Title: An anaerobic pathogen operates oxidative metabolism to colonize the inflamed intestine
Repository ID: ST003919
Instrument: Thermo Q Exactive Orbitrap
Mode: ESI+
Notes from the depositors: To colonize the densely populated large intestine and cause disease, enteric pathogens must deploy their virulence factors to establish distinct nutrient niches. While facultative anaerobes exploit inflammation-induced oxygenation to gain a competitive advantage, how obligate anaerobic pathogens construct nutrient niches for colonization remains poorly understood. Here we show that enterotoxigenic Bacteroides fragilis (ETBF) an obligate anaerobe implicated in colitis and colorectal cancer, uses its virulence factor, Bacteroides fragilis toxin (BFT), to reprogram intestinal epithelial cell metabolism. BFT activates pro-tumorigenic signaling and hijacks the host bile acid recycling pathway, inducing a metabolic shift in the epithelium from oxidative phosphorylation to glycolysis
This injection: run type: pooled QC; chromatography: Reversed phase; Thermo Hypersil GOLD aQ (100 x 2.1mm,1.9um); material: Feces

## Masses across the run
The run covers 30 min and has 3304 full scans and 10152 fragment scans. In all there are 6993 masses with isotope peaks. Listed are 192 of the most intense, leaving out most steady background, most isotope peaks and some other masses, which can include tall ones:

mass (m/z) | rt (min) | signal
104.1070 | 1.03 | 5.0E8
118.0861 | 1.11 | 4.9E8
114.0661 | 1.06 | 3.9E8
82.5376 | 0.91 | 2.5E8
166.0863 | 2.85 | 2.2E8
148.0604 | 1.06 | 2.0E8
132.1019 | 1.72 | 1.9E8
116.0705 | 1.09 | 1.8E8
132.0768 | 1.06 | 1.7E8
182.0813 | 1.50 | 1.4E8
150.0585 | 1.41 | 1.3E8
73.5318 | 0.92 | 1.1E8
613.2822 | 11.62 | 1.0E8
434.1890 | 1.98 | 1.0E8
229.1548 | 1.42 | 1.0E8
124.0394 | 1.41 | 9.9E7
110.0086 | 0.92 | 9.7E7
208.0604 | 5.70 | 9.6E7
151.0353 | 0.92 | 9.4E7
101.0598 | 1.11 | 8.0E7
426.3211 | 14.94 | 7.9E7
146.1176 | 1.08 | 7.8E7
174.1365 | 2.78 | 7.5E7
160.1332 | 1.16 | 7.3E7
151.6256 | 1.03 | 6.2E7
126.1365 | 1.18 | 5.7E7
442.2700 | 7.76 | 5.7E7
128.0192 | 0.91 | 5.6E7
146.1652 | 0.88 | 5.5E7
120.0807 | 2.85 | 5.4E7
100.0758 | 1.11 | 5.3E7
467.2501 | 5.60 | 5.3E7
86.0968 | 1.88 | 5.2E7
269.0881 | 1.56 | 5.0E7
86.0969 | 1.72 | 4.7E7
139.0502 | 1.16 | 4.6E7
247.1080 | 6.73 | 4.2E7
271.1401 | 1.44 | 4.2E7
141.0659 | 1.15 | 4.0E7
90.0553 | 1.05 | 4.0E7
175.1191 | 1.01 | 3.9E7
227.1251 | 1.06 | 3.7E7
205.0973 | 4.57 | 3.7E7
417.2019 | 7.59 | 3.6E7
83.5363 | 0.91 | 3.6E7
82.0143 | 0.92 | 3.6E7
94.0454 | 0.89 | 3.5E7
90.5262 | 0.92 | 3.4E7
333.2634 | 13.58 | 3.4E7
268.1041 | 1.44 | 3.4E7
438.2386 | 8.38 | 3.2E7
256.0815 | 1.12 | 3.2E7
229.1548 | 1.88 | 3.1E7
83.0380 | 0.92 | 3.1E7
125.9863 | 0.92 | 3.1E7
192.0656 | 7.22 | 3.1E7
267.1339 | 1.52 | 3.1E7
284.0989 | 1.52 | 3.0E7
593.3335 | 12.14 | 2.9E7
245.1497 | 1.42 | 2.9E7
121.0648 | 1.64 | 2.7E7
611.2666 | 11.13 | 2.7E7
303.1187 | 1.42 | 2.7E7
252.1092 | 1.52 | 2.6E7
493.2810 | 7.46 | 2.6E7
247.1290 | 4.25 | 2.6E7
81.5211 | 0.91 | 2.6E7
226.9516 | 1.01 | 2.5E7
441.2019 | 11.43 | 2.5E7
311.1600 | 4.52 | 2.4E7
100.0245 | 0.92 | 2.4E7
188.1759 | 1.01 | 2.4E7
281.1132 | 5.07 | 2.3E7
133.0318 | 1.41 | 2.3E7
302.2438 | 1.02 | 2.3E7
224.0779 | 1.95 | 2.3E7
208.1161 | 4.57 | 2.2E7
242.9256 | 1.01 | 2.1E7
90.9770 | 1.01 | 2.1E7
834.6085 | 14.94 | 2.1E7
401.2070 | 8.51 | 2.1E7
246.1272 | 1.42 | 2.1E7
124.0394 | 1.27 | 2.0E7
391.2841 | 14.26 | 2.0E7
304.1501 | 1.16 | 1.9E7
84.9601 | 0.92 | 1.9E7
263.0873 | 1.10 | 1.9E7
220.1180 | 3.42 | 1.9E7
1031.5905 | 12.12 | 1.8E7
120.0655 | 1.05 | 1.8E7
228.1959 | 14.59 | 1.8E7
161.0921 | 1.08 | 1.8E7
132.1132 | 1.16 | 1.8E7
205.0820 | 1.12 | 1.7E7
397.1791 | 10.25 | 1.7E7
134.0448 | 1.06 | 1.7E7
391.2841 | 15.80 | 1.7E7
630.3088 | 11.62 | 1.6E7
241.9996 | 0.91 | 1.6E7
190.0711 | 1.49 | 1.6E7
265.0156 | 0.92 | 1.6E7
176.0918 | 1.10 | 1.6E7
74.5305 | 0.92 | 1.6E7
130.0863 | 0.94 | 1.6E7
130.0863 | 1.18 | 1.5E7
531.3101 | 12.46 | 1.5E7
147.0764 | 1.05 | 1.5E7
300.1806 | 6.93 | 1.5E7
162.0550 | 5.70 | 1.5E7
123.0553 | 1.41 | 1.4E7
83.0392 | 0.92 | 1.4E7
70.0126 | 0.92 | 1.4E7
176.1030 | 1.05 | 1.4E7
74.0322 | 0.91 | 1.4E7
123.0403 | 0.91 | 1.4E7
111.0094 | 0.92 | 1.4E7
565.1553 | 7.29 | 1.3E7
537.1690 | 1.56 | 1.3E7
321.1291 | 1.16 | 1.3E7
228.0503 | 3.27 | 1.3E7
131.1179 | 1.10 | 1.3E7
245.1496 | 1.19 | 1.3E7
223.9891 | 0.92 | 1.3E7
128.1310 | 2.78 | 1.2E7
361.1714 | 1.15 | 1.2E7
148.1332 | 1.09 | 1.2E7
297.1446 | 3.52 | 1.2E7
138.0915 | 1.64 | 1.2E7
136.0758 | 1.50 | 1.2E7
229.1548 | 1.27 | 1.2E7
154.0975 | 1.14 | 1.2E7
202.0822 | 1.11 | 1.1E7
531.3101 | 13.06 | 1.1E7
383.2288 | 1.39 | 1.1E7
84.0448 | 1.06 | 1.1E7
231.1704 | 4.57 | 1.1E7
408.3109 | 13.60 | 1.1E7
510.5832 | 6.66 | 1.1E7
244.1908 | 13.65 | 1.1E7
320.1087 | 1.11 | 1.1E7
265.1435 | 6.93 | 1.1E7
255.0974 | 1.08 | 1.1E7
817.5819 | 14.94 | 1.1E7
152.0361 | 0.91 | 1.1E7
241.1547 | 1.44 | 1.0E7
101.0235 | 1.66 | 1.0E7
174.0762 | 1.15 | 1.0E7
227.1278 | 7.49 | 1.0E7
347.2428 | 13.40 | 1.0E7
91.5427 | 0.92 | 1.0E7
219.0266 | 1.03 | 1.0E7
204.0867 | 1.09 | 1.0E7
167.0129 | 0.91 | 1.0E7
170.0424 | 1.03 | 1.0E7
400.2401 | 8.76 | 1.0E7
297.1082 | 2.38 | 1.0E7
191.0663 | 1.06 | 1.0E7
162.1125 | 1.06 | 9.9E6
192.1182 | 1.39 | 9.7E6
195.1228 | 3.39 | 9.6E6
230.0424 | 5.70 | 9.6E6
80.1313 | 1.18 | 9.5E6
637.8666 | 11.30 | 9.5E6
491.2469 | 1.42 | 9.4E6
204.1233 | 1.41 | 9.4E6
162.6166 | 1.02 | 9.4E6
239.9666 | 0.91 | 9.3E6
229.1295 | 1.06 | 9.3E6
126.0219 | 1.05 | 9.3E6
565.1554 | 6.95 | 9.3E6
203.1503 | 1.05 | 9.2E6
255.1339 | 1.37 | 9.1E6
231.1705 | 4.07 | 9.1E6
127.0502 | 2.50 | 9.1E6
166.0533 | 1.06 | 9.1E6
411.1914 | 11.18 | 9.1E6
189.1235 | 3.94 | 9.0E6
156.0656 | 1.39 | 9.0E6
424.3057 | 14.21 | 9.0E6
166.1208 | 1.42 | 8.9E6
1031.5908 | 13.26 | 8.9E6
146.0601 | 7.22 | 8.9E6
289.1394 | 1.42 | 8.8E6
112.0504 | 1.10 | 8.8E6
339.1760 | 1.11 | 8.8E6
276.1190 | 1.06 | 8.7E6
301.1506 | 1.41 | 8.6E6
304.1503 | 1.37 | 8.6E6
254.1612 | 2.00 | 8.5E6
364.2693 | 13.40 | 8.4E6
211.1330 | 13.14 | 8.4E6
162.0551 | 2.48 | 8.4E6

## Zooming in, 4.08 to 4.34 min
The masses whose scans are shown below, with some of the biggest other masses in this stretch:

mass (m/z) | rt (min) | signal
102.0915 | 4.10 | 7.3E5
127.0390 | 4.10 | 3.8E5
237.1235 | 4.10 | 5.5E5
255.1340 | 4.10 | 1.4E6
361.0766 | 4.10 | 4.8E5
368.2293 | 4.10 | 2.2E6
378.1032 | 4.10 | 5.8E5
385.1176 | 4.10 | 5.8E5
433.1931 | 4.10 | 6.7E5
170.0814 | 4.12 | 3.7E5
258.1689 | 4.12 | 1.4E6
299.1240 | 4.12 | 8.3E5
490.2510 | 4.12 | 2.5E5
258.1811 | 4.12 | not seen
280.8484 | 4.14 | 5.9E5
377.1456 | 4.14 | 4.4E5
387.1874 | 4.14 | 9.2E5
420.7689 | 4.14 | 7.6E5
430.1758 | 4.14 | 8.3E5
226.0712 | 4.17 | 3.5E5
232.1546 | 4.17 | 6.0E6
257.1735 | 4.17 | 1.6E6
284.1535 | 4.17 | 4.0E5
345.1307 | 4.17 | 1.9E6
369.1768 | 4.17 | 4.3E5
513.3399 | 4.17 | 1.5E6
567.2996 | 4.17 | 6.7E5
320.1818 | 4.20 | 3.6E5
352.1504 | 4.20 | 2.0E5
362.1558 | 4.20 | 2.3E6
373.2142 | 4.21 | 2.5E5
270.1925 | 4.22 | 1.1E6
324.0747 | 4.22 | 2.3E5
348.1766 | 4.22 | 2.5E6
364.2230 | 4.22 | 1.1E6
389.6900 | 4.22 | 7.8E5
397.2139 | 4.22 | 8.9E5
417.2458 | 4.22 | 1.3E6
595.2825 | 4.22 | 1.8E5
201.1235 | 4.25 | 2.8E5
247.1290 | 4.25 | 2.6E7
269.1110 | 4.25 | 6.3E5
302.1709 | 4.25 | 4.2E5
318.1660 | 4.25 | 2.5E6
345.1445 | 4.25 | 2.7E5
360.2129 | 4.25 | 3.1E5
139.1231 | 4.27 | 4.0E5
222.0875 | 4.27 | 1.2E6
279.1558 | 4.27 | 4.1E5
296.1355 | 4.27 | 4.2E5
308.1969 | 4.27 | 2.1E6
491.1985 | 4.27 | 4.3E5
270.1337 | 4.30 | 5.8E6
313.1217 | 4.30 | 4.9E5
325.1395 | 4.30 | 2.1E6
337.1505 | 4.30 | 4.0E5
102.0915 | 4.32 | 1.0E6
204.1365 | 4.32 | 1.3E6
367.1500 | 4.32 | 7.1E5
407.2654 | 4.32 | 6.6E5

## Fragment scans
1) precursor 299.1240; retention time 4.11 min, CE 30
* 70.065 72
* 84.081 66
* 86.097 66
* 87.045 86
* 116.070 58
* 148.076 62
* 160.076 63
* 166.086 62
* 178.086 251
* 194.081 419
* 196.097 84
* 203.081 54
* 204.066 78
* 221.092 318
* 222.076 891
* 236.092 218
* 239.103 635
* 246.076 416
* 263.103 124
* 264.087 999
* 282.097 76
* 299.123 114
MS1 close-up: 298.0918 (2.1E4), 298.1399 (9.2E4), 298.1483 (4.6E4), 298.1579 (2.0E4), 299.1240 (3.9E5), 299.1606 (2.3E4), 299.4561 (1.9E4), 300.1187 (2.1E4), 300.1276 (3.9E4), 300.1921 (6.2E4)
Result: Composition C13H19N2O6+; not identified further. (p = 0.94).
Peaks: 70.065 = C4H8N+; 84.081 = C5H10N+; 86.097 = C5H12N+; 87.045 = C4H7O2+; 116.070 = C5H10NO2+ loss of C8H9NO4; 148.076 = C9H10NO+ loss of C4H9NO5; 160.076 = C10H10NO+ loss of C3H9NO5; 166.086 = C9H12NO2+ loss of C4H7NO4; 178.086 = C10H12NO2+ loss of C3H7NO4; 194.081 = C10H12NO3+ loss of C3H7NO3; 196.097 = C10H14NO3+ loss of C3H5NO3; 203.081 = C11H11N2O2+; 204.066 = C11H10NO3+; 221.092 = C11H13N2O3+ loss of C2H6O3; 222.076 = C11H12NO4+ loss of C2H7NO2; 236.092 = C12H14NO4+ loss of CH5NO2; 239.103 = C11H15N2O4+ loss of C2H4O2; 246.076 = C13H12NO4+ loss of 2 H2O + NH3; 263.103 = C13H15N2O4+ loss of 2 H2O; 264.087 = C13H14NO5+ loss of H2O + NH3; 282.097 = C13H16NO6+ loss of NH3; 299.123 = C13H19N2O6+ precursor

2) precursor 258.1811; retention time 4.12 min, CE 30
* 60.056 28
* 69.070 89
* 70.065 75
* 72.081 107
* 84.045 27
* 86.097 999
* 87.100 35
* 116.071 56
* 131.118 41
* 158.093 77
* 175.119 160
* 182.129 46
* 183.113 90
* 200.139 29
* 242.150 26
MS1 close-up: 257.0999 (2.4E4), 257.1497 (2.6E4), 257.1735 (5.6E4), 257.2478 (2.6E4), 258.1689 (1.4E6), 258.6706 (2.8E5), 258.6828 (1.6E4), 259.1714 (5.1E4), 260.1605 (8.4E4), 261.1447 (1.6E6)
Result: Best ion formula, uncertain: C12H24N3O3+. (p = 0.61).
Peaks: 69.070 = C5H9+ loss of C7H15N3O3; 70.065 = C4H8N+ loss of C8H16N2O3; 72.081 = C4H10N+ loss of C8H14N2O3; 86.097 = C5H12N+ loss of C7H12N2O3; 116.071 = C5H10NO2+ loss of C7H14N2O; 131.118 = C6H15N2O+ loss of C6H9NO2; 158.093 = C6H12N3O2+ loss of C6H12O; 182.129 = C9H16N3O+ loss of C3H8O2; 183.113 = C9H15N2O2+ loss of C3H9NO

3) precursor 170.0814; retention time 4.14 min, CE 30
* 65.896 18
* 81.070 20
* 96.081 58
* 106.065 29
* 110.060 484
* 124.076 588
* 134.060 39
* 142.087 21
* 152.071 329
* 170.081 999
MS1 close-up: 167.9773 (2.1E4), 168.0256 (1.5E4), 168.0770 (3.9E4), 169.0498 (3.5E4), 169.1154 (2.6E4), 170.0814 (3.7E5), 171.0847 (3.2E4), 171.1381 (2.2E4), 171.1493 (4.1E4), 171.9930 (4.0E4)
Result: Composition C8H12NO3+; not identified further. (p = 1.00).
Peaks: 96.081 = C6H10N+ loss of C2H2O3; 106.065 = C7H8N+ loss of CH2O2 + H2O; 110.060 = C6H8NO+ loss of C2H4O2; 124.076 = C7H10NO+ loss of CH2O2; 134.060 = C8H8NO+ loss of 2 H2O; 152.071 = C8H10NO2+ loss of H2O; 170.081 = C8H12NO3+ precursor

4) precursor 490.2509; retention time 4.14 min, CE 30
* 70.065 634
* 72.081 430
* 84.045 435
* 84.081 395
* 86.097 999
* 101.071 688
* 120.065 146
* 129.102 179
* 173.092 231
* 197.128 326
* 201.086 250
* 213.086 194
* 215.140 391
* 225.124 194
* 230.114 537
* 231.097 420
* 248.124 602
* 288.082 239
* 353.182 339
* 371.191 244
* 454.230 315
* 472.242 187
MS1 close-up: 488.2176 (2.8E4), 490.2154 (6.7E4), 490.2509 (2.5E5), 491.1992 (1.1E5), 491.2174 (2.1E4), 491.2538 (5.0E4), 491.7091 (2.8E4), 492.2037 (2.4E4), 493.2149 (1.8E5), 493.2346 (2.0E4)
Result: Likely formula C20H35N5O9 ([M+H]+, ion C20H36N5O9+). (p = 0.90).
Peaks: 70.065 = C4H8N+; 72.081 = C4H10N+; 84.045 = C4H6NO+; 84.081 = C5H10N+; 86.097 = C5H12N+; 101.071 = C4H9N2O+; 120.065 = C4H10NO3+; 129.102 = C6H13N2O+; 173.092 = C7H13N2O3+; 197.128 = C10H17N2O2+; 201.086 = C8H13N2O4+; 213.086 = C7H11N5O3+•; 215.140 = C10H19N2O3+; 225.124 = C11H17N2O3+; 230.114 = C9H16N3O4+; 231.097 = C9H15N2O5+; 248.124 = C9H18N3O5+; 454.230 = C20H32N5O7+ loss of 2 H2O

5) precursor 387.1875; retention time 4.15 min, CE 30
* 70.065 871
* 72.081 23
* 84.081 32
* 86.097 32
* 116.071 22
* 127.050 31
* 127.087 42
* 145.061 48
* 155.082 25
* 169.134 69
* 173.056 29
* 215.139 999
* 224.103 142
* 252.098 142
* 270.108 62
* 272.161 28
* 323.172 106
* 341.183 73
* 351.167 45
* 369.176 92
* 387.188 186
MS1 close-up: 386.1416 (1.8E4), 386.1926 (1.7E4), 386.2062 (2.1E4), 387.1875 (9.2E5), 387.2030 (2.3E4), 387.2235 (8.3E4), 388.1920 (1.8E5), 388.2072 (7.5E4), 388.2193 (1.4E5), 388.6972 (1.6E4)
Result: Likely formula C16H26N4O7 ([M+H]+, ion C16H27N4O7+). (p = 0.99). Likely class: Polypeptides.
Peaks: 70.065 = C4H8N+; 127.087 = C6H11N2O+; 145.061 = C5H9N2O3+; 169.134 = C9H17N2O+; 215.139 = C10H19N2O3+ loss of C6H8N2O4; 224.103 = C10H14N3O3+ loss of C6H13NO4; 252.098 = C11H14N3O4+ loss of C5H13NO3; 270.108 = C11H16N3O5+ loss of C5H11NO2; 323.172 = C15H23N4O4+ loss of CH2O2 + H2O; 341.183 = C15H25N4O5+ loss of CH2O2; 351.167 = C16H23N4O5+ loss of 2 H2O; 369.176 = C16H25N4O6+ loss of H2O; 387.188 = C16H27N4O7+ precursor
Candidates for C16H26N4O7 [M+H]+, with the chance of each: CC(C)C(NC(=O)C1CCCN1C(=O)CNC(=O)C(N)CC(=O)O)C(=O)O (in silico) 19%; something else 81%

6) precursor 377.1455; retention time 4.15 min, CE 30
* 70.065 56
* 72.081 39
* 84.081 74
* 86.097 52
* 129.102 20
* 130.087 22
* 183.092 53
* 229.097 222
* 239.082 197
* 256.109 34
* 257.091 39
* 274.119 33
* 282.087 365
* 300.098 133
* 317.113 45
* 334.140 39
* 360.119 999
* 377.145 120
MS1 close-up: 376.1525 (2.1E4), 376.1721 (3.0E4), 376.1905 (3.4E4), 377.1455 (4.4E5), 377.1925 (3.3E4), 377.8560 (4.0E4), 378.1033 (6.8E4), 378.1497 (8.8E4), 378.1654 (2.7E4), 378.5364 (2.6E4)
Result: Composition C17H21N4O6+; not identified further. (p = 1.00).
Peaks: 70.065 = C4H8N+; 84.081 = C5H10N+; 86.097 = C5H12N+; 183.092 = C12H11N2+ loss of C5H10N2O6; 229.097 = C13H13N2O2+ loss of C4H8N2O4; 239.082 = C14H11N2O2+ loss of C3H10N2O4; 282.087 = C15H12N3O3+; 300.098 = C15H14N3O4+ loss of C2H7NO2; 317.113 = C16H17N2O5+ loss of CH4N2O; 360.119 = C17H18N3O6+ loss of NH3; 377.145 = C17H21N4O6+ precursor

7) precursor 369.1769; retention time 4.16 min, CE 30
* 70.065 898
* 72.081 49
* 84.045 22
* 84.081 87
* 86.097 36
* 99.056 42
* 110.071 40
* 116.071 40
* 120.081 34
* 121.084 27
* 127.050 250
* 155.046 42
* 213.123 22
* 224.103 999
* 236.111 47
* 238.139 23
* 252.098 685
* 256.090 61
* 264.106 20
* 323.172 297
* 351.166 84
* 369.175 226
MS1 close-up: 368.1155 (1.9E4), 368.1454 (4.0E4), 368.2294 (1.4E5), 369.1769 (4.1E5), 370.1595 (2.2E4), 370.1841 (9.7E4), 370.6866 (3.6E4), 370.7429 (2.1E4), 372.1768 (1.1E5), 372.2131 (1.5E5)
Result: Comes out with scan 5, and together they fit one molecule, C16H26N4O7, as [M+H]+ there and [M+H-H2O]+ here. That would make the ion C16H25N4O6+.
Peaks: 70.065 = C4H8N+; 72.081 = C4H10N+; 84.081 = C5H10N+; 99.056 = C4H7N2O+; 116.071 = C5H10NO2+; 127.050 = C5H7N2O2+; 155.046 = C6H7N2O3+; 224.103 = C10H14N3O3+ loss of C6H11NO3; 252.098 = C11H14N3O4+ loss of C5H11NO2; 323.172 = C15H23N4O4+ loss of CH2O2; 351.166 = C16H23N4O5+ loss of H2O; 369.175 = C16H25N4O6+ precursor

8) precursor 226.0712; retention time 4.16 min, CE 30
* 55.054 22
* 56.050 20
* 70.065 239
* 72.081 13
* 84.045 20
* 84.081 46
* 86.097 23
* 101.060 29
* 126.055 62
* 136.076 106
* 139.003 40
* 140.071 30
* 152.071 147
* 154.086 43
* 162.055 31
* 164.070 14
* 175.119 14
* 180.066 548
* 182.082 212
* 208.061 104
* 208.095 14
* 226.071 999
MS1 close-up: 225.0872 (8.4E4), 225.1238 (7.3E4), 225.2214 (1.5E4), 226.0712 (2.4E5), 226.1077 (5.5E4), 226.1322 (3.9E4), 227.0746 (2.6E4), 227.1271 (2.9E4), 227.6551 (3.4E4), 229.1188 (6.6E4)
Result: Likely formula C10H11NO5 ([M+H]+, ion C10H12NO5+). (p = 0.79).
Peaks: 55.054 = C4H7+ loss of C6H5NO5; 70.065 = C4H8N+ loss of C6H4O5; 101.060 = C5H9O2+ loss of C5H3NO3; 126.055 = C6H8NO2+ loss of C4H4O3; 136.076 = C8H10NO+ loss of C2H2O4; 140.071 = C7H10NO2+ loss of C3H2O3; 152.071 = C8H10NO2+ loss of C2H2O3; 154.086 = C8H12NO2+ loss of C2O3; 162.055 = C9H8NO2+ loss of CH2O2 + H2O; 180.066 = C9H10NO3+ loss of CH2O2; 182.082 = C9H12NO3+ loss of CO2; 208.061 = C10H10NO4+ loss of H2O; 226.071 = C10H12NO5+ precursor

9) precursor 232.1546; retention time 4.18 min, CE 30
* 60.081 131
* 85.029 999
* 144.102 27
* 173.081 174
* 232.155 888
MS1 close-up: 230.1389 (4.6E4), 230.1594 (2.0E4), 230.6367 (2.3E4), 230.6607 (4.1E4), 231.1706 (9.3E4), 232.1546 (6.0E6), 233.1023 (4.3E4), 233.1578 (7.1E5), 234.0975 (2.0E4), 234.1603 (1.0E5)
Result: Lipid CAR 4:0 (C11H22NO4, [M]+), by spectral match.
Peaks: 60.081 = C3H10N+ loss of C8H12O4; 85.029 = C4H5O2+ loss of C7H17NO2; 144.102 = C7H14NO2+ loss of C4H8O2; 173.081 = C8H13O4+ loss of C3H9N; 232.155 = C11H22NO4+ precursor

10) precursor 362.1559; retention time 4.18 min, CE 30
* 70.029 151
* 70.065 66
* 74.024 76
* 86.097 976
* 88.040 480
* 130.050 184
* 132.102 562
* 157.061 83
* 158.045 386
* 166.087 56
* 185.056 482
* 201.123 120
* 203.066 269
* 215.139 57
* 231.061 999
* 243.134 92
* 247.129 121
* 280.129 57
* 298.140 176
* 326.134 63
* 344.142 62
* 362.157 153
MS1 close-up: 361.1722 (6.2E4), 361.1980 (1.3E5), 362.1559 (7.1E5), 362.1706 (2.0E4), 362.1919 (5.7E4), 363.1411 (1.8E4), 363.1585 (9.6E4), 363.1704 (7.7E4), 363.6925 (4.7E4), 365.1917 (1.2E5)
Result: Likely formula C14H23N3O8 ([M+H]+, ion C14H24N3O8+). (p = 0.98).
Peaks: 70.029 = C3H4NO+; 70.065 = C4H8N+; 74.024 = C2H4NO2+; 86.097 = C5H12N+; 88.040 = C3H6NO2+; 130.050 = C5H8NO3+; 132.102 = C6H14NO2+; 157.061 = C6H9N2O3+; 158.045 = C6H8NO4+; 166.087 = C9H12NO2+ loss of C5H12N2O6; 185.056 = C7H9N2O4+ loss of C7H15NO4; 201.123 = C9H17N2O3+ loss of C5H7NO5; 203.066 = C7H11N2O5+ loss of C7H13NO3; 215.139 = C10H19N2O3+ loss of C4H5NO5; 231.061 = C8H11N2O6+ loss of C6H13NO2; 243.134 = C11H19N2O4+ loss of C3H5NO4; 247.129 = C10H19N2O5+ loss of C4H5NO3; 280.129 = C13H18N3O4+; 298.140 = C13H20N3O5+ loss of CH2O2 + H2O; 326.134 = C14H20N3O6+ loss of 2 H2O; 362.157 = C14H24N3O8+ precursor
Candidates for C14H23N3O8 [M+H]+, with the chance of each: Asp-Asp-Leu, CC(C)CC(NC(=O)C(CC(=O)O)NC(=O)C(N)CC(=O)O)C(=O)O 7%; Asp-Asp-Ile, CCC(C)C(NC(=O)C(CC(=O)O)NC(=O)C(N)CC(=O)O)C(=O)O 7%; something else 86%

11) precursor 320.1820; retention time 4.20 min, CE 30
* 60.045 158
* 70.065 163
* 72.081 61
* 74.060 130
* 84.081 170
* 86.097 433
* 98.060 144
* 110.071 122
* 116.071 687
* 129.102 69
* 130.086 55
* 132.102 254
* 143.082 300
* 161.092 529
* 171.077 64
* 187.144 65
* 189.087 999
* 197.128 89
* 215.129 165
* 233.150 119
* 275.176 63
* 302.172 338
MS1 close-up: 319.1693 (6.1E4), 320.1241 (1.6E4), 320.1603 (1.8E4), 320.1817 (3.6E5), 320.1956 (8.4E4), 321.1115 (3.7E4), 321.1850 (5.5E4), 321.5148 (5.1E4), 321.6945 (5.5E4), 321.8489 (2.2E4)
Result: Likely formula C13H25N3O6 ([M+H]+, ion C13H26N3O6+). (p = 0.97).
Peaks: 60.045 = C2H6NO+; 70.065 = C4H8N+; 72.081 = C4H10N+; 74.060 = C3H8NO+; 84.081 = C5H10N+; 86.097 = C5H12N+; 98.060 = C5H8NO+; 110.071 = C5H8N3+; 116.071 = C5H10NO2+; 129.102 = C6H13N2O+ loss of C7H13NO5; 130.086 = C6H12NO2+ loss of C7H14N2O4; 132.102 = C6H14NO2+ loss of C7H12N2O4; 143.082 = C6H11N2O2+ loss of C7H15NO4; 161.092 = C6H13N2O3+ loss of C7H13NO3; 171.077 = C7H11N2O3+ loss of C6H15NO3; 187.144 = C9H19N2O2+ loss of C4H7NO4; 189.087 = C7H13N2O4+ loss of C6H13NO2; 197.128 = C10H17N2O2+ loss of C3H9NO4; 215.129 = C11H19O4+ loss of C2H7N3O2; 233.150 = C10H21N2O4+ loss of C3H5NO2; 302.172 = C13H24N3O5+ loss of H2O
Candidates for C13H25N3O6 [M+H]+, with the chance of each: Ser-Thr-Ile, CCC(C)C(NC(=O)C(NC(=O)C(N)CO)C(C)O)C(=O)O 11%; Ser-Thr-Leu, CC(C)CC(NC(=O)C(NC(=O)C(N)CO)C(C)O)C(=O)O 9%; something else 80%

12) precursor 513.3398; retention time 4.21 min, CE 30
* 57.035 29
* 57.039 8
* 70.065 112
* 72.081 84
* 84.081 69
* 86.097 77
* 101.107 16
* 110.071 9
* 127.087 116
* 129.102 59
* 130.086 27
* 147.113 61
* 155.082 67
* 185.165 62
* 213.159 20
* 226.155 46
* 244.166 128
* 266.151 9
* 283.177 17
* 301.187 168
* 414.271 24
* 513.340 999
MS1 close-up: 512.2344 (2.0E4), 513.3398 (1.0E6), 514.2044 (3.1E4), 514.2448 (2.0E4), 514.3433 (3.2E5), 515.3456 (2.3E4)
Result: Likely formula C24H44N6O6 ([M+H]+, ion C24H45N6O6+). (p = 0.95).
Peaks: 70.065 = C4H8N+; 72.081 = C4H10N+; 84.081 = C5H10N+; 86.097 = C5H12N+; 101.107 = C5H13N2+; 110.071 = C5H8N3+; 127.087 = C6H11N2O+; 129.102 = C6H13N2O+; 130.086 = C6H12NO2+; 147.113 = C6H15N2O2+; 155.082 = C7H11N2O2+; 185.165 = C10H21N2O+; 226.155 = C11H20N3O2+; 244.166 = C11H22N3O3+; 266.151 = C13H20N3O3+; 283.177 = C13H23N4O3+; 301.187 = C13H25N4O4+; 414.271 = C19H36N5O5+ loss of C5H9NO; 513.340 = C24H45N6O6+ precursor

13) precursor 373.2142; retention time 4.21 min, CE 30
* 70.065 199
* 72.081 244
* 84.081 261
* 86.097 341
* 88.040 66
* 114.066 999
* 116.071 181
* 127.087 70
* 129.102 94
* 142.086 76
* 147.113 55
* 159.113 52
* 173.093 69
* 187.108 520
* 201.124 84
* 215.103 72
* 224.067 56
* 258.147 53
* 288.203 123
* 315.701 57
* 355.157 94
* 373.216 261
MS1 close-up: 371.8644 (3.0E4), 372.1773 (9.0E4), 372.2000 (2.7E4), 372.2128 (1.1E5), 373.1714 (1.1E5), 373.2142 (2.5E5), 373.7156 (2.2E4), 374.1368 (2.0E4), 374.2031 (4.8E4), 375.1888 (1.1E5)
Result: Possibly a dimer of the ion at 187.108. Low-mass fragments fit 173.093 C7H13N2O3+, 159.113 C7H15N2O2+, 147.113 C6H15N2O2+, 142.086 C7H12NO2+, 129.102 C6H13N2O+, 127.087 C6H11N2O+, 116.071 C5H10NO2+, 114.066 C4H8N3O+, 88.040 C3H6NO2+, 86.097 C5H12N+, 84.081 C5H10N+, 72.081 C4H10N+, 70.065 C4H8N+.

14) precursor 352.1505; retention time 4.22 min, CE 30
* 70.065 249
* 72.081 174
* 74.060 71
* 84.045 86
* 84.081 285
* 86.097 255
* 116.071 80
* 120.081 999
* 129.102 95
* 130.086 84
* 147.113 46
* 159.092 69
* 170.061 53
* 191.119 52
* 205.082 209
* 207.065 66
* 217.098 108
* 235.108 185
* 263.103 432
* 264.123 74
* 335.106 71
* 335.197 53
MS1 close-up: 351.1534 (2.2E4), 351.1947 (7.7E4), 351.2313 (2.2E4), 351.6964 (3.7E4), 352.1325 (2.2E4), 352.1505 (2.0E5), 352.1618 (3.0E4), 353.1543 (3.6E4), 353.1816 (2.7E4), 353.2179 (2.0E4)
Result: [M+H]+ of C16H21N3O6; probably Phe-Asp-Ala, CC(NC(=O)C(CC(=O)O)NC(=O)C(N)Cc1ccccc1)C(=O)O or a near isomer. (p = 0.71). Likely class: Polypeptides.
Peaks: 70.065 = C4H8N+; 72.081 = C4H10N+; 74.060 = C3H8NO+; 84.045 = C4H6NO+; 84.081 = C5H10N+; 86.097 = C5H12N+; 116.071 = C5H10NO2+; 120.081 = C8H10N+; 129.102 = C6H13N2O+; 130.086 = C6H12NO2+; 147.113 = C6H15N2O2+; 159.092 = C10H11N2+ loss of C6H11NO6; 170.061 = C11H8NO+ loss of C5H14N2O5; 191.119 = C11H15N2O+ loss of C5H7NO5; 205.082 = C7H13N2O5+ loss of C9H9NO; 207.065 = C11H11O4+ loss of C5H11N3O2; 217.098 = C12H13N2O2+ loss of C4H9NO4; 235.108 = C12H15N2O3+ loss of C4H7NO3; 263.103 = C13H15N2O4+ loss of C3H7NO2; 264.123 = C14H18NO4+ loss of C2H4N2O2

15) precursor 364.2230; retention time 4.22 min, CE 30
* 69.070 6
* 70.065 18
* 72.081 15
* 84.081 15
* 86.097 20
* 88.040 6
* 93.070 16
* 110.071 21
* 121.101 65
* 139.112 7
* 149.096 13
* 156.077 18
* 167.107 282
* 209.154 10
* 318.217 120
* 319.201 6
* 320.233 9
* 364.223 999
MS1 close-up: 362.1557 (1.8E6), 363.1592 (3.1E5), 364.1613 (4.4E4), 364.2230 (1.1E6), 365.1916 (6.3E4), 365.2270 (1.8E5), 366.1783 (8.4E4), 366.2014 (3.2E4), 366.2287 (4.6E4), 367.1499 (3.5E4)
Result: Best ion formula, uncertain: C19H30N3O4+. (p = 0.72).
Peaks: 70.065 = C4H8N+; 72.081 = C4H10N+; 84.081 = C5H10N+; 86.097 = C5H12N+; 93.070 = C7H9+; 110.071 = C5H8N3+; 121.101 = C9H13+; 149.096 = C10H13O+; 156.077 = C6H10N3O2+; 167.107 = C10H15O2+ loss of C9H15N3O2; 318.217 = C18H28N3O2+ loss of CH2O2; 364.223 = C19H30N3O4+ precursor

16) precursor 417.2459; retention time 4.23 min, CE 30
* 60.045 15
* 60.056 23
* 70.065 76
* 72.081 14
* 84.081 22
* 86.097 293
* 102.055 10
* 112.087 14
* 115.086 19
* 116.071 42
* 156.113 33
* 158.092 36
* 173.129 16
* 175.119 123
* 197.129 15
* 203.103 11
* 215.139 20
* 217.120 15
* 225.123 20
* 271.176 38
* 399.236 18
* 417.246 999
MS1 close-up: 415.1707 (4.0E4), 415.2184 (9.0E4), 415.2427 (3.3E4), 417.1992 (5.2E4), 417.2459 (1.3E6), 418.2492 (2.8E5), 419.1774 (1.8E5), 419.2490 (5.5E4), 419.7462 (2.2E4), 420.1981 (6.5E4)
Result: Likely formula C17H32N6O6 ([M+H]+, ion C17H33N6O6+). (p = 0.99).
Peaks: 60.045 = C2H6NO+; 70.065 = C4H8N+; 72.081 = C4H10N+; 84.081 = C5H10N+; 86.097 = C5H12N+; 112.087 = C5H10N3+; 115.086 = C5H11N2O+; 116.071 = C5H10NO2+; 156.113 = C7H14N3O+; 158.092 = C6H12N3O2+; 173.129 = C8H17N2O2+; 175.119 = C6H15N4O2+; 197.129 = C10H17N2O2+; 215.139 = C10H19N2O3+; 217.120 = C10H13N6+; 225.123 = C11H17N2O3+ loss of C6H16N4O3; 271.176 = C12H23N4O3+ loss of C5H10N2O3; 399.236 = C17H31N6O5+ loss of H2O; 417.246 = C17H33N6O6+ precursor

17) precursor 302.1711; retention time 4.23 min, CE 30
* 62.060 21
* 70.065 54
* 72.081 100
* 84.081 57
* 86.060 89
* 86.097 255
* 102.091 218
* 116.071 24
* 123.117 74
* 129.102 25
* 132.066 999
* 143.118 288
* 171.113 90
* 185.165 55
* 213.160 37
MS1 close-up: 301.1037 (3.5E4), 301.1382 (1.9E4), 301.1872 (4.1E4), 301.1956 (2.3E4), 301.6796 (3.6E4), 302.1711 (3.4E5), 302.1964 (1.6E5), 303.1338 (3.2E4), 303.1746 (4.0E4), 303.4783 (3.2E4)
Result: Composition C13H24N3O5+; not identified further. (p = 1.00). Likely class: Carboxylic acids and derivatives. May be an in-source fragment.
Peaks: 70.065 = C4H8N+; 72.081 = C4H10N+; 84.081 = C5H10N+; 86.060 = C4H8NO+; 86.097 = C5H12N+; 102.091 = C5H12NO+; 123.117 = C9H15+ loss of C4H9N3O5; 132.066 = C5H10NO3+ loss of C8H14N2O2; 143.118 = C7H15N2O+ loss of C6H9NO4; 171.113 = C8H15N2O2+ loss of C5H9NO3; 185.165 = C10H21N2O+ loss of C3H3NO4

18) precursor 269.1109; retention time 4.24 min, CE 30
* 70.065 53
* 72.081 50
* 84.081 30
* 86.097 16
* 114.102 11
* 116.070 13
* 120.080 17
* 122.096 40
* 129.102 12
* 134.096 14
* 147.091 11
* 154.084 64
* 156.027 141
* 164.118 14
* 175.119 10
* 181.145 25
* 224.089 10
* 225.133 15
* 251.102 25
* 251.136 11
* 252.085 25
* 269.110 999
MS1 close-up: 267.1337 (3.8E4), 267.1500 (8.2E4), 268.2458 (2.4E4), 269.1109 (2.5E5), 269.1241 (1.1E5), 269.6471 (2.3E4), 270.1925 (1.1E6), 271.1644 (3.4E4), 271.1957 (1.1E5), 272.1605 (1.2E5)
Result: Likely formula C10H18N2O5 ([M+Na]+, ion C10H18N2NaO5+). (p = 0.99).
Peaks: 70.065 = C4H8N+ loss of C6H10NNaO5; 72.081 = C4H10N+ loss of C6H8NNaO5; 84.081 = C5H10N+ loss of C5H8NNaO5; 86.097 = C5H12N+ loss of C5H6NNaO5; 116.070 = C5H10NO2+ loss of C5H8NNaO3; 120.080 = C8H10N+; 122.096 = C8H12N+ loss of C2H6NNaO5; 129.102 = C6H13N2O+ loss of C4H5NaO4; 134.096 = C9H12N+; 147.091 = C9H11N2+; 154.084 = C6H13NNaO2+ loss of C4H5NO3; 156.027 = C4H7NNaO4+ loss of C6H11NO; 224.089 = C9H15NNaO4+ loss of CH3NO; 252.085 = C10H15NNaO5+ loss of NH3; 269.110 = C10H18N2NaO5+ precursor

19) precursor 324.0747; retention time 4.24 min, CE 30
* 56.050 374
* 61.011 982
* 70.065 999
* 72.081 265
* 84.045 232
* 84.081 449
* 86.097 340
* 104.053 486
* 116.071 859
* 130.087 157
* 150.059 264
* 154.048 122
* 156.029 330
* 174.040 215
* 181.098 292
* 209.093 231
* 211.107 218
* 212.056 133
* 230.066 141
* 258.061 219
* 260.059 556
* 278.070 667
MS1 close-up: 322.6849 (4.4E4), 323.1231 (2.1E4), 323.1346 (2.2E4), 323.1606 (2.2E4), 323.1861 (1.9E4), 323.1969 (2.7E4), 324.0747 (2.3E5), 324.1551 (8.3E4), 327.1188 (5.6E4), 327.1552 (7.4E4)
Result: Composition C11H18NO8S+; not identified further. (p = 1.00).
Peaks: 56.050 = C3H6N+; 61.011 = C2H5S+; 70.065 = C4H8N+; 72.081 = C4H10N+; 84.045 = C4H6NO+; 84.081 = C5H10N+; 86.097 = C5H12N+; 104.053 = C4H10NS+; 116.071 = C5H10NO2+; 130.087 = C6H12NO2+ loss of C5H6O6S; 150.059 = C5H12NO2S+ loss of C6H6O6; 156.029 = C6H6NO4+ loss of C5H12O4S; 174.040 = C6H8NO5+ loss of C5H10O3S; 212.056 = C9H10NO5+; 230.066 = C9H12NO6+ loss of C2H6O2S; 258.061 = C10H12NO7+; 260.059 = C10H14NO5S+ loss of CH2O2 + H2O; 278.070 = C10H16NO6S+ loss of CH2O2

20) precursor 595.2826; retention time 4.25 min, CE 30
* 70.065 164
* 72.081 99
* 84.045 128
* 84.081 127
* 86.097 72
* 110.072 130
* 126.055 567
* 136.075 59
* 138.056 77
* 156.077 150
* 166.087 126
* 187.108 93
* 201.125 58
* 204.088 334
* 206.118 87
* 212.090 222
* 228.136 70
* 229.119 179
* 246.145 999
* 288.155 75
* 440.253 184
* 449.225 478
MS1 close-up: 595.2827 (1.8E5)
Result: Likely formula C24H42N4O13 ([M+H]+, ion C24H43N4O13+). (p = 0.82).
Peaks: 70.065 = C4H8N+; 72.081 = C4H10N+; 84.045 = C4H6NO+; 84.081 = C5H10N+; 86.097 = C5H12N+; 110.072 = C5H8N3+; 126.055 = C6H8NO2+; 136.075 = C8H10NO+; 138.056 = C7H8NO2+; 156.077 = C6H10N3O2+; 166.087 = C9H12NO2+; 187.108 = C8H15N2O3+; 204.088 = C8H14NO5+; 206.118 = C12H16NO2+; 212.090 = C8H12N4O3+•; 229.119 = C10H17N2O4+; 246.145 = C10H20N3O4+; 288.155 = C12H22N3O5+; 440.253 = C22H36N2O7+•; 449.225 = C18H33N4O9+ loss of C6H10O4

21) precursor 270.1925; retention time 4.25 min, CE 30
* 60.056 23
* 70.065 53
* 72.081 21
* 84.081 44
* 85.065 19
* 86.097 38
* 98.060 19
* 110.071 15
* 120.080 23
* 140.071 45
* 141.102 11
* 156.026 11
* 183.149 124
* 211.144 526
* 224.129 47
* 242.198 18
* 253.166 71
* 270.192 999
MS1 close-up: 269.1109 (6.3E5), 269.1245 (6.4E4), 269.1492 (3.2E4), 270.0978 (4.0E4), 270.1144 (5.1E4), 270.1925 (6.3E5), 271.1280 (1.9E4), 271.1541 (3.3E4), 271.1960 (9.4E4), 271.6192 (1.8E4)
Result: [M+H]+ of C12H23N5O2; a weak lead is cyclo(L-Leu-Arg), CC(C)CC1NC(=O)C(CCCNC(=N)N)NC1=O or something close to it. (p = 0.51).
Peaks: 70.065 = C4H8N+; 84.081 = C5H10N+ loss of C7H14N4O2; 86.097 = C5H12N+ loss of C7H12N4O2; 120.080 = C8H10N+ loss of C4H14N4O2; 140.071 = C7H10NO2+ loss of C5H14N4; 183.149 = C10H19N2O+ loss of C2H5N3O; 211.144 = C11H19N2O2+ loss of CH5N3; 253.166 = C12H21N4O2+ loss of NH3; 270.192 = C12H24N5O2+ precursor
Candidates for C12H23N5O2 [M+H]+, with the chance of each: cyclo(L-Leu-Arg), CC(C)CC1NC(=O)C(CCCNC(=N)N)NC1=O 44%; CCC(C)C1NC(=O)C(CCCNC(=N)N)NC1=O (in silico) 7%; something else 49%

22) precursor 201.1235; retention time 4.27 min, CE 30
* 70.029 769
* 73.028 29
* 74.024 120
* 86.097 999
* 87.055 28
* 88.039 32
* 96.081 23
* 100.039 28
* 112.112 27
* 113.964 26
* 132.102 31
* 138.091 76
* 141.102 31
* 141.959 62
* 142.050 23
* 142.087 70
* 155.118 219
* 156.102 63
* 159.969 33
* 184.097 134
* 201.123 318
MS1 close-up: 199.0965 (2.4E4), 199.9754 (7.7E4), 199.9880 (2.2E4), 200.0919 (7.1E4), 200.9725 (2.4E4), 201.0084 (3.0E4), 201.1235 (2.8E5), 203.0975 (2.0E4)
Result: Composition C9H17N2O3+; not identified further. May be an in-source fragment. (p = 1.00).
Peaks: 70.029 = C3H4NO+ loss of C6H13NO2; 74.024 = C2H4NO2+ loss of C7H13NO; 86.097 = C5H12N+ loss of C4H5NO3; 138.091 = C8H12NO+ loss of CH5NO2; 142.087 = C7H12NO2+ loss of C2H5NO; 155.118 = C8H15N2O+ loss of CH2O2; 156.102 = C8H14NO2+ loss of CH3NO; 184.097 = C9H14NO3+ loss of NH3; 201.123 = C9H17N2O3+ precursor

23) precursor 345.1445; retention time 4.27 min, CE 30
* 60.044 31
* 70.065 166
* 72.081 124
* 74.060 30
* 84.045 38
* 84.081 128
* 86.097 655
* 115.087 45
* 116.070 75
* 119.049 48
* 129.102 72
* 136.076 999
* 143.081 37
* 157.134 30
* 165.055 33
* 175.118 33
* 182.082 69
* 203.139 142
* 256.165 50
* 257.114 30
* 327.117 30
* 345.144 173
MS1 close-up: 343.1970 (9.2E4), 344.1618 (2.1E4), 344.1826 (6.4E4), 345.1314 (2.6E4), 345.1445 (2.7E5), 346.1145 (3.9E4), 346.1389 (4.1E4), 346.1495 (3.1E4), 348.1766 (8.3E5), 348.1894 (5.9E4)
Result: [M+H]+ of C18H20N2O5; probably Tyr-Tyr, NC(Cc1ccc(O)cc1)C(=O)NC(Cc1ccc(O)cc1)C(=O)O or a near isomer. (p = 0.89).
Peaks: 70.065 = C4H8N+; 72.081 = C4H10N+; 84.081 = C5H10N+; 86.097 = C5H12N+; 115.087 = C5H11N2O+; 116.070 = C5H10NO2+; 119.049 = C8H7O+; 129.102 = C6H13N2O+; 136.076 = C8H10NO+; 182.082 = C9H12NO3+ loss of C9H9NO2; 345.144 = C18H21N2O5+ precursor

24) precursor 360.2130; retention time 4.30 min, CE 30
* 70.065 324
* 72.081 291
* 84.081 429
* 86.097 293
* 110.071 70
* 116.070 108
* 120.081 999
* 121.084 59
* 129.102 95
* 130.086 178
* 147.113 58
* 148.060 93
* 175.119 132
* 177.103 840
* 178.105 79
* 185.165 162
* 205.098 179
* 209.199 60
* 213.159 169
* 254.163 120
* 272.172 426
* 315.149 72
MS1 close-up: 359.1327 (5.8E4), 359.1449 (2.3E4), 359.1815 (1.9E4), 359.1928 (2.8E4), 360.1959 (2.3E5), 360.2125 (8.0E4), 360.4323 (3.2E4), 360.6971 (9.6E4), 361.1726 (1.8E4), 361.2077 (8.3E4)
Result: Best ion formula, uncertain: C16H30N3O6+. The call may need more than this one scan. (p = 0.72) The spectrum may be mixed.
Peaks: 70.065 = C4H8N+; 72.081 = C4H10N+; 84.081 = C5H10N+; 86.097 = C5H12N+; 110.071 = C5H8N3+; 116.070 = C5H10NO2+; 120.081 = C8H10N+; 129.102 = C6H13N2O+; 130.086 = C6H12NO2+; 147.113 = C6H15N2O2+; 148.060 = C5H10NO4+; 177.103 = C10H13N2O+; 185.165 = C10H21N2O+ loss of C6H9NO5; 213.159 = C11H21N2O2+ loss of C5H9NO4; 254.163 = C13H22N2O3+•
Candidates for C16H29N3O6 [M+H]+, with the chance of each: Glu-Val-Leu, CC(C)CC(NC(=O)C(NC(=O)C(N)CCC(=O)O)C(C)C)C(=O)O 7%; Glu-Leu-Val, CC(C)CC(NC(=O)C(N)CCC(=O)O)C(=O)NC(C(=O)O)C(C)C 6%; something else 87%

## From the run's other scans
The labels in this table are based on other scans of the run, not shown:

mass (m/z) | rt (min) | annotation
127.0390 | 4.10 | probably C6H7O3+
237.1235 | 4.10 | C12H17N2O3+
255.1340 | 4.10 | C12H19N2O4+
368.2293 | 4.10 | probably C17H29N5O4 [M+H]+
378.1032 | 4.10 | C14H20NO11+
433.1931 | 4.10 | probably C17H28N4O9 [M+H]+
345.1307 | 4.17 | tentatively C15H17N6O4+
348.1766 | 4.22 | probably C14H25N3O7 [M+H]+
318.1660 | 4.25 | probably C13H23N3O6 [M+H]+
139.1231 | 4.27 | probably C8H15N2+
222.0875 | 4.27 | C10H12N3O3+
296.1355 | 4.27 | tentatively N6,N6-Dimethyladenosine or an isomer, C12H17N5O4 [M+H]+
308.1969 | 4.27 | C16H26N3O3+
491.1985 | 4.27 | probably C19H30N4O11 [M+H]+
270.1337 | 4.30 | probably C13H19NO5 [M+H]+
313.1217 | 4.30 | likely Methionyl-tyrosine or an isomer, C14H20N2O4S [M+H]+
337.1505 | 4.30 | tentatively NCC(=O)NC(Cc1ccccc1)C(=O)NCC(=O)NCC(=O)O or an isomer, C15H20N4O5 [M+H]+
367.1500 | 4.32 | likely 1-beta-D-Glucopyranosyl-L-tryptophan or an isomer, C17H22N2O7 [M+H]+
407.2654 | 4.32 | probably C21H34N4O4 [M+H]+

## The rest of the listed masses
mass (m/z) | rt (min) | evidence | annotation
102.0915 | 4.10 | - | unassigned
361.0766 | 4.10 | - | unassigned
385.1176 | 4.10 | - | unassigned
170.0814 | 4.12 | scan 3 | C8H12NO3+
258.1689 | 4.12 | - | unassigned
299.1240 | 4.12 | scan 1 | C13H19N2O6+
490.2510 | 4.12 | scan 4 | probably C20H35N5O9 [M+H]+
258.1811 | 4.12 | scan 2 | tentatively C12H24N3O3+ (not in the survey scan, so doubtful)
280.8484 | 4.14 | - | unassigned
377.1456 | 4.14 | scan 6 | C17H21N4O6+
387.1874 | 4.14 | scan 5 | probably C16H26N4O7 [M+H]+
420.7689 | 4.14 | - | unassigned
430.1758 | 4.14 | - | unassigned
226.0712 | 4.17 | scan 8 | probably C10H11NO5 [M+H]+
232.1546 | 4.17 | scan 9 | putatively CAR 4:0, C11H22NO4 [M]+
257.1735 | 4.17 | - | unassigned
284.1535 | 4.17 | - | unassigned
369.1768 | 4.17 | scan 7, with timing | probably [M+NH4]+ of the molecule that gives 352.1504 (likely Phe-Asp-Ala or an isomer)
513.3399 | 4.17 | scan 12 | probably C24H44N6O6 [M+H]+
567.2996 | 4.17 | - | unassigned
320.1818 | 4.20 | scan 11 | probably C13H25N3O6 [M+H]+
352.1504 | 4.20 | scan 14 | likely Phe-Asp-Ala or an isomer, C16H21N3O6 [M+H]+
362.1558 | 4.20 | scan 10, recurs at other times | probably C14H23N3O8 [M+H]+ (perhaps background, or a peak's tail)
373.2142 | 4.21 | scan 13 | unassigned
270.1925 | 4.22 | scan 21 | tentatively cyclo(L-Leu-Arg) or an isomer, C12H23N5O2 [M+H]+
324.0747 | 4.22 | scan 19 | C11H18NO8S+
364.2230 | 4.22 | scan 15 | tentatively C19H30N3O4+
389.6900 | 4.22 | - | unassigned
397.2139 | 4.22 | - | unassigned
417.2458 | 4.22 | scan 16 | probably C17H32N6O6 [M+H]+
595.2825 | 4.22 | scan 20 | probably C24H42N4O13 [M+H]+
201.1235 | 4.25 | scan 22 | C9H17N2O3+
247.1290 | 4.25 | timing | probably [M+H]+ of the molecule that gives 269.1110 (C10H18N2O5)
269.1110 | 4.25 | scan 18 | probably C10H18N2O5 [M+Na]+
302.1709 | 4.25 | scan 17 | C13H24N3O5+
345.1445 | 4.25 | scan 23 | likely Tyr-Tyr or an isomer, C18H20N2O5 [M+H]+
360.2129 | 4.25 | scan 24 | tentatively C16H30N3O6+ (the spectrum may be mixed)
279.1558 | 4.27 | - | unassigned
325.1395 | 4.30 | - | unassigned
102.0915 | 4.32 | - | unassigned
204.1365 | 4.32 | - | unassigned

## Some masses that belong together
- At 4.20 min, 2 masses probably come from one molecule, likely Phe-Asp-Ala or an isomer (C16H21N3O6): 352.1504 [M+H]+ and 369.1768 [M+NH4]+.
- At 4.25 min, 2 masses probably come from one molecule, C10H18N2O5: 269.1110 [M+Na]+ and 247.1290 [M+H]+.